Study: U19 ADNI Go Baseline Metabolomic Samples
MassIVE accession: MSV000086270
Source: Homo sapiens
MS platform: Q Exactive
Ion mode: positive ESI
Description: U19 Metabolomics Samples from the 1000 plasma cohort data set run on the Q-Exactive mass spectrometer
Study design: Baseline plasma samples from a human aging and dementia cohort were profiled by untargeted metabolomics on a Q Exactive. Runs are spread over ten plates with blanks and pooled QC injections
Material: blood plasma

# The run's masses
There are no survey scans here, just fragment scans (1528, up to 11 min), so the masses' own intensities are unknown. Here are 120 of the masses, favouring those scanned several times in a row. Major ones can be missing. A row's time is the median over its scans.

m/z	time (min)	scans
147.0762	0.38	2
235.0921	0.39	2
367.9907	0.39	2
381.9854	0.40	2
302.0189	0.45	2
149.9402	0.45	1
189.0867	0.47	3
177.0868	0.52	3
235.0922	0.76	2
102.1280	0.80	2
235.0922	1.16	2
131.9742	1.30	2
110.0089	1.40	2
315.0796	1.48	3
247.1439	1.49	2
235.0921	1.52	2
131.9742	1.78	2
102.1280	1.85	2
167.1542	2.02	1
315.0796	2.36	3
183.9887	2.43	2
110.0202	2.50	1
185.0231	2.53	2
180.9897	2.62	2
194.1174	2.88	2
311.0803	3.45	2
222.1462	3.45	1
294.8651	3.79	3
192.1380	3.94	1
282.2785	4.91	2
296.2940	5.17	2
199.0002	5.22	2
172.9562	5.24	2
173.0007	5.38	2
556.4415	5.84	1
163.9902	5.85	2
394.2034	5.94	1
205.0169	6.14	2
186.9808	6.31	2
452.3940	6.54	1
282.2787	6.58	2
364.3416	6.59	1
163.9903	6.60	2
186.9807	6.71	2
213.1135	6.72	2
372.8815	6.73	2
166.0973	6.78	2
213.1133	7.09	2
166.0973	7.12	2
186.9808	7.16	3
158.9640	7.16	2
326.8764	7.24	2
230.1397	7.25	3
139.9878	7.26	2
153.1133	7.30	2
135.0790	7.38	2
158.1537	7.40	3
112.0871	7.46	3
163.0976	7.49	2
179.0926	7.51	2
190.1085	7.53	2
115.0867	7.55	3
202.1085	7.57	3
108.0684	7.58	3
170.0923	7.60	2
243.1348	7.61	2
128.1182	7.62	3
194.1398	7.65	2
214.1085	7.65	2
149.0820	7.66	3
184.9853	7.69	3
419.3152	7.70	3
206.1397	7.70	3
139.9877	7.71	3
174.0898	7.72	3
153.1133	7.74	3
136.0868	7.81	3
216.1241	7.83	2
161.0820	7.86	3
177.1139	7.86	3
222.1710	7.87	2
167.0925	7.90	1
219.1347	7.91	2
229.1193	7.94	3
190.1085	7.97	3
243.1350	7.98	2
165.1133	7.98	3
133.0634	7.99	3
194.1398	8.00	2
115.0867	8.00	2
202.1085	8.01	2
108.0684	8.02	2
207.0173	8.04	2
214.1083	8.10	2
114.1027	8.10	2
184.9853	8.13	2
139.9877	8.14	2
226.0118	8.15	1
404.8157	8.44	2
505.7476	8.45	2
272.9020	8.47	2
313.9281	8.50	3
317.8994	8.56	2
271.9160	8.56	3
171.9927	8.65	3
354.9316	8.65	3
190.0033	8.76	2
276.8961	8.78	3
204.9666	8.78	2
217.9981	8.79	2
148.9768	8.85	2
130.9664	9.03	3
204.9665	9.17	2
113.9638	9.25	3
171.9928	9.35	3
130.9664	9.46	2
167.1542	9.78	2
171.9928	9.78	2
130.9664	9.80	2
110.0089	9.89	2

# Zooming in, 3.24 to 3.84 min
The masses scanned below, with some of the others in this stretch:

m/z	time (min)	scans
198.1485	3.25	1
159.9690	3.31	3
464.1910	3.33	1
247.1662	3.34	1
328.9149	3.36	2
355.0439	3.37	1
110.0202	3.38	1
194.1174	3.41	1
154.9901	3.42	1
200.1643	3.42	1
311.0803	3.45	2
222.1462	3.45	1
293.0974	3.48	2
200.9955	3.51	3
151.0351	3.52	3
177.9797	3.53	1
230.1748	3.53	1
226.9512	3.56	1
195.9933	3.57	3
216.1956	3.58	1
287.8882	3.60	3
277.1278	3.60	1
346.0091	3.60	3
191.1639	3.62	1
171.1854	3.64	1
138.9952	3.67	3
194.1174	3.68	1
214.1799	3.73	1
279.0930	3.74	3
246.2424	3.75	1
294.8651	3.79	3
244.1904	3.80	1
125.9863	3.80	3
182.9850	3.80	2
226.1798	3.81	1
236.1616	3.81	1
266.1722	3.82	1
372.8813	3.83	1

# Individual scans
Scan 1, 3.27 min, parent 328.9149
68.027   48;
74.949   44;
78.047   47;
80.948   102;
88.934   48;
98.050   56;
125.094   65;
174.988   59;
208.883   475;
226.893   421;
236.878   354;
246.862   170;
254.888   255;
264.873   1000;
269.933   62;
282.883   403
Likely inorganic or metal-containing ion.

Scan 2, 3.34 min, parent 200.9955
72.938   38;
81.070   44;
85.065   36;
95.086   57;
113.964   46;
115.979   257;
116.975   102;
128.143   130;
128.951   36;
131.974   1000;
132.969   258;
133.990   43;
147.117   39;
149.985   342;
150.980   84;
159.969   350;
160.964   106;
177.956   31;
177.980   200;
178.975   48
Likely inorganic or metal-containing ion.

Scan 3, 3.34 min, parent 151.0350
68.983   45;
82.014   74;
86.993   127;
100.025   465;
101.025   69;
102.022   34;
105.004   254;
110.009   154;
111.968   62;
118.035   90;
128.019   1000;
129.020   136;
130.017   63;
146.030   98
Likely magnesium adduct ion: MgC5H7N2O2+.

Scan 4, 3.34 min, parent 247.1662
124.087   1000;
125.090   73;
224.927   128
Best ion formula, uncertain: C12H19N6+.
Peaks:
124.087 C6H10N3+

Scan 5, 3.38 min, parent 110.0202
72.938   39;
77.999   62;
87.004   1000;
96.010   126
Likely inorganic or metal-containing ion.

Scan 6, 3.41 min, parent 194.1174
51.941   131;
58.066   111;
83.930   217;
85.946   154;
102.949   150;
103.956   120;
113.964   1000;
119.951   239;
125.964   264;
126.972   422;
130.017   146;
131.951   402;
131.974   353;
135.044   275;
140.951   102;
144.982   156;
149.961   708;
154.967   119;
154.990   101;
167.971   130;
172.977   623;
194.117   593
The ion is C11H16NO2+. A better scan would help confirm this. Some main peaks are unassigned, so the spectrum may be mixed.

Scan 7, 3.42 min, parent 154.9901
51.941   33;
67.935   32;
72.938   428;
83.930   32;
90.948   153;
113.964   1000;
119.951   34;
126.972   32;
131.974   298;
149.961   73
Likely inorganic or metal-containing ion.

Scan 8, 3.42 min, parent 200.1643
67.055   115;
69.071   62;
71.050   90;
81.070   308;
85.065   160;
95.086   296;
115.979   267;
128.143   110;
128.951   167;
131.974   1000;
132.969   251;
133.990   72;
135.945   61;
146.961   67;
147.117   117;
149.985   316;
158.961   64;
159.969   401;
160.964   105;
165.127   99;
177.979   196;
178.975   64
Best ion formula, uncertain: C11H22NO2+. Some main peaks are unassigned, so the spectrum may be mixed.

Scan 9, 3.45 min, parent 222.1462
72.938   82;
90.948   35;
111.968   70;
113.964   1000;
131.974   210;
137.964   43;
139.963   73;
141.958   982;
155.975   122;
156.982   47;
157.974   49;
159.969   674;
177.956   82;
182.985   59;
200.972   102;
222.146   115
Likely inorganic or metal-containing ion.

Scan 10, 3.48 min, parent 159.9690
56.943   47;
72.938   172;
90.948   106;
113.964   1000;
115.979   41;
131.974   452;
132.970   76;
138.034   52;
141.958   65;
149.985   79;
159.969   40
Likely inorganic or metal-containing ion.

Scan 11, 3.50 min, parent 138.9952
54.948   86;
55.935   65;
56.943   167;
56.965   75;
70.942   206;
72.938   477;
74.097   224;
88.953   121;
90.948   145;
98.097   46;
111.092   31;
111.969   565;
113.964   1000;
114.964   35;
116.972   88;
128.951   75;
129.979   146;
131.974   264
Likely inorganic or metal-containing ion.

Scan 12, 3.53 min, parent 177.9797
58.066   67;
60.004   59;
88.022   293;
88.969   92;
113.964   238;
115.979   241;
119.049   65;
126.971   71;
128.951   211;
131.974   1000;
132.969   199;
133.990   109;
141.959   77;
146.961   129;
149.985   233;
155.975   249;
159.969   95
Likely inorganic or metal-containing ion.

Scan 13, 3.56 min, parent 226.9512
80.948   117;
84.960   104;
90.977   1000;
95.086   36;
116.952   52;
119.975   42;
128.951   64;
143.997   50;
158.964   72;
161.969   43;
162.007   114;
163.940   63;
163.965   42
Likely salt cluster ion.

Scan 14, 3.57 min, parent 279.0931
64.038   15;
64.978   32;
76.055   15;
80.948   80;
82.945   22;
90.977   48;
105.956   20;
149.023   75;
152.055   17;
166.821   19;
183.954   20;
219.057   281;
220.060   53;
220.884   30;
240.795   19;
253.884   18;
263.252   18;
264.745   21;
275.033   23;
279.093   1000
The ion is C18H16OP+.

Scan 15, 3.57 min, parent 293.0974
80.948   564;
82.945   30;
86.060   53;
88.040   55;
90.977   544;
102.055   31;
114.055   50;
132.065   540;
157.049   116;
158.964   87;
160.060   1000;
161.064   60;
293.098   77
Likely EDTA, O=C(O)CN(CCN(CC(=O)O)CC(=O)O)CC(=O)O (C10H16N2O8, [M+H]+). Class: Carboxylic acids and derivatives.
Ranked candidates for C10H16N2O8 [M+H]+:
EDTA, O=C(O)CN(CCN(CC(=O)O)CC(=O)O)CC(=O)O 90%
other 10%
Peaks:
293.098 C10H17N2O8+ precursor
160.060 C6H10NO4+
157.049 C7H9O4+
132.065 C5H10NO3+
114.055 C5H8NO2+
88.040 C3H6NO2+
86.060 C4H8NO+

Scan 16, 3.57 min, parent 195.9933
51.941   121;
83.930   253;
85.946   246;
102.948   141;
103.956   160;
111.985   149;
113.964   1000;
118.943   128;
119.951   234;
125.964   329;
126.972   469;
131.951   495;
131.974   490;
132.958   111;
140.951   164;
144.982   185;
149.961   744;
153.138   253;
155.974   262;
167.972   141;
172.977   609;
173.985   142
Likely inorganic or metal-containing ion.

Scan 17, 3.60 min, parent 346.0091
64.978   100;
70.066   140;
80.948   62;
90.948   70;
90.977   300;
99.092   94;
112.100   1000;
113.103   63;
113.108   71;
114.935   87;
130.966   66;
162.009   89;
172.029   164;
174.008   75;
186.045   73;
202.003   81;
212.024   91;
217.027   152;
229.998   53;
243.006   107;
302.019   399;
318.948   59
Likely iron adduct ion: FeC10H14N2O8+. A better scan would help confirm this.

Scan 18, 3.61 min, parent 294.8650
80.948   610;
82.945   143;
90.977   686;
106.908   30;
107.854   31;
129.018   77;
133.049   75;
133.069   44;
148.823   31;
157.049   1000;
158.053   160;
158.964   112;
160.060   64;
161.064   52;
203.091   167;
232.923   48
Likely inorganic or metal-containing ion. A better scan would help confirm this.

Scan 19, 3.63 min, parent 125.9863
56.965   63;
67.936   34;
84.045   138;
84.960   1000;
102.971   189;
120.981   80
Likely calcium adduct ion: CaC3H4NO2+.

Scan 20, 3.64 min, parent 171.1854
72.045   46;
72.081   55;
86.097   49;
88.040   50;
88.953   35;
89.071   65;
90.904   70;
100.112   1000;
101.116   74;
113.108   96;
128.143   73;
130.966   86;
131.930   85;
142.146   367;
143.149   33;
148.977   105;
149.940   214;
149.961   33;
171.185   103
Ion C10H23N2+, likely [M+H]+ of C10H22N2; structure open.
Ranked candidates for C10H22N2 [M+H]+:
N,N,N',N'-tetraethylethene-1,2-diamine, CCN(C=CN(CC)CC)CC 17%
other 83%
Peaks:
171.185 C10H23N2+ precursor
128.143 C8H18N+ (C2H5N lost)
113.108 C6H13N2+ (C4H10 lost)
100.112 C6H14N+ (C4H9N lost)
86.097 C5H12N+ (C5H11N lost)
72.081 C4H10N+ (C6H13N lost)

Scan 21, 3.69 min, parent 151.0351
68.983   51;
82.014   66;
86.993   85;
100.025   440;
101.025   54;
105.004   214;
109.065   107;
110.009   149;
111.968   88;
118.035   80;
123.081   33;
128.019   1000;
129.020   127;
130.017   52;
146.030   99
Likely magnesium adduct ion: MgC5H7N2O2+.

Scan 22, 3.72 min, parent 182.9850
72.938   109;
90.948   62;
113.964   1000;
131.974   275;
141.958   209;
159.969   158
Likely inorganic or metal-containing ion.

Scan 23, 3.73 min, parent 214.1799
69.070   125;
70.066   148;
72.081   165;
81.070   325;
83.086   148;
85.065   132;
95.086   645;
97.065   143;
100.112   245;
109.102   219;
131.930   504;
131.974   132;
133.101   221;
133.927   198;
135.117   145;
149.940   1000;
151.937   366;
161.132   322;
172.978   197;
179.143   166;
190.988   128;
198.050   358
The ion is C12H24NO2+.
Peaks:
179.143 C12H19O+ (H2O + NH3 lost)
161.132 C12H17+ (2 H2O + NH3 lost)
135.117 C10H15+
133.101 C10H13+
109.102 C8H13+
100.112 C6H14N+
97.065 C6H9O+
95.086 C7H11+
85.065 C5H9O+
83.086 C6H11+
81.070 C6H9+
72.081 C4H10N+
70.066 C4H8N+
69.070 C5H9+

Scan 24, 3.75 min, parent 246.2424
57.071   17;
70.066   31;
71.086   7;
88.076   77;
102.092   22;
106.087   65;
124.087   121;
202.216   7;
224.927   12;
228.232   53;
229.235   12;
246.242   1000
The ion is C14H32NO2+.
Peaks:
246.242 C14H32NO2+ precursor
228.232 C14H30NO+ (H2O lost)
202.216 C12H28NO+ (C2H4O lost)
71.086 C5H11+
57.071 C4H9+

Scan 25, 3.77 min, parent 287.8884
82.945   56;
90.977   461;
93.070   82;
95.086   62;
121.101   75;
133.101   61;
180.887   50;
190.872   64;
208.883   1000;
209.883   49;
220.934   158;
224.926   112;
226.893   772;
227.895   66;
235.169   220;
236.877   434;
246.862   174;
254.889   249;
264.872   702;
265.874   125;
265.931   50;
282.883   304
Likely inorganic or metal-containing ion.

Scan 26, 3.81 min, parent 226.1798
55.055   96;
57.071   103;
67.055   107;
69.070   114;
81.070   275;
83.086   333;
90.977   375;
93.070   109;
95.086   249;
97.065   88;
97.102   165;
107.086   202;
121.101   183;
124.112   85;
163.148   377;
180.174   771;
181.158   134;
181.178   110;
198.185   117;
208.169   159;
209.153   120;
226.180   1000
Best ion formula, uncertain: C13H24NO2+.
Peaks:
226.180 C13H24NO2+ precursor
209.153 C13H21O2+ (NH3 lost)
208.169 C13H22NO+ (H2O lost)
198.185 C12H24NO+ (CO lost)
181.158 C12H21O+ (CH3NO lost)
180.174 C12H22N+ (CH2O2 lost)
163.148 C12H19+ (CH5NO2 lost)
124.112 C8H14N+
121.101 C9H13+
107.086 C8H11+
97.102 C7H13+
97.065 C6H9O+
95.086 C7H11+
93.070 C7H9+
83.086 C6H11+
81.070 C6H9+
69.070 C5H9+
67.055 C5H7+
57.071 C4H9+
55.055 C4H7+

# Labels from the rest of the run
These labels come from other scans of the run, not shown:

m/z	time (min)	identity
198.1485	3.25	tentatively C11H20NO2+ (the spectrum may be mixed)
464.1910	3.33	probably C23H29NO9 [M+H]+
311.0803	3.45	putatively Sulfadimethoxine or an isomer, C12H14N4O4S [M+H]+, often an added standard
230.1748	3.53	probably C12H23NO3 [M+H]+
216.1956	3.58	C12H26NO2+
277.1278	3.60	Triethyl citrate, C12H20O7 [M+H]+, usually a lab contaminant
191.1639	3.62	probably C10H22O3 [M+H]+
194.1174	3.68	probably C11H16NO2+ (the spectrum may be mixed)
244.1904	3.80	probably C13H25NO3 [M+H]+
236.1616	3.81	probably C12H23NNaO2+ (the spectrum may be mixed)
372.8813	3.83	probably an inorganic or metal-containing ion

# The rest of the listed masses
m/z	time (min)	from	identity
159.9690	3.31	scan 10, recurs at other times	probably an inorganic or metal-containing ion (perhaps background, or a peak's tail)
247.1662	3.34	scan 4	tentatively C12H19N6+
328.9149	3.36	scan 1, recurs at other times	probably an inorganic or metal-containing ion (perhaps background, or a peak's tail)
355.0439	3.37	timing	probably [M+2Na-H]+ of the molecule that gives 311.0803 (putatively Sulfadimethoxine or an isomer), often an added standard
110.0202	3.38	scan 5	probably an inorganic or metal-containing ion
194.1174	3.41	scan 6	probably C11H16NO2+ (the spectrum may be mixed)
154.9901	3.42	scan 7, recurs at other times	probably an inorganic or metal-containing ion (perhaps background, or a peak's tail)
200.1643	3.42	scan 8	tentatively C11H22NO2+ (the spectrum may be mixed)
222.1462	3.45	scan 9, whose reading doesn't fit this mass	unlabelled
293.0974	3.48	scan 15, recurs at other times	likely EDTA, C10H16N2O8 [M+H]+, usually a lab contaminant (perhaps background, or a peak's tail)
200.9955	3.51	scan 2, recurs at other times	probably an inorganic or metal-containing ion (perhaps background, or a peak's tail)
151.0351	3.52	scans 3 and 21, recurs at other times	probably a magnesium adduct ion (perhaps background, or a peak's tail)
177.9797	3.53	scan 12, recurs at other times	probably an inorganic or metal-containing ion (perhaps background, or a peak's tail)
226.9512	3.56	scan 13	probably a salt cluster ion
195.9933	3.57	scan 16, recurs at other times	probably an inorganic or metal-containing ion (perhaps background, or a peak's tail)
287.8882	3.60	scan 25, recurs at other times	probably an inorganic or metal-containing ion (perhaps background, or a peak's tail)
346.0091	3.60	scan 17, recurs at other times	probably an iron adduct ion (perhaps background, or a peak's tail)
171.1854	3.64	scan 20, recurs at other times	probably C10H22N2 [M+H]+ (perhaps background, or a peak's tail)
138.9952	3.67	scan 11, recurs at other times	probably an inorganic or metal-containing ion (perhaps background, or a peak's tail)
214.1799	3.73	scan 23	C12H24NO2+
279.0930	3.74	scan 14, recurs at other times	probably C18H16OP+ (perhaps background, or a peak's tail)
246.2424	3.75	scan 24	C14H32NO2+
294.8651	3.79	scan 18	probably an inorganic or metal-containing ion
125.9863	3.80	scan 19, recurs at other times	probably a calcium adduct ion (perhaps background, or a peak's tail)
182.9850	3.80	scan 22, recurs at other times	probably an inorganic or metal-containing ion (perhaps background, or a peak's tail)
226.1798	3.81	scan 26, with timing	probably [M+H-H2O]+ of the molecule that gives 244.1904 (C13H25NO3)
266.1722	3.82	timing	probably [M+Na]+ of the molecule that gives 244.1904 (C13H25NO3)

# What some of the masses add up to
- At 3.45 min, 2 masses probably come from one molecule, putatively Sulfadimethoxine or an isomer (C12H14N4O4S), often an added standard: 311.0803 [M+H]+ and 355.0439 [M+2Na-H]+.
- At 3.80 min, 3 masses probably come from one molecule, C13H25NO3: 244.1904 [M+H]+, 266.1722 [M+Na]+ and 226.1798 [M+H-H2O]+.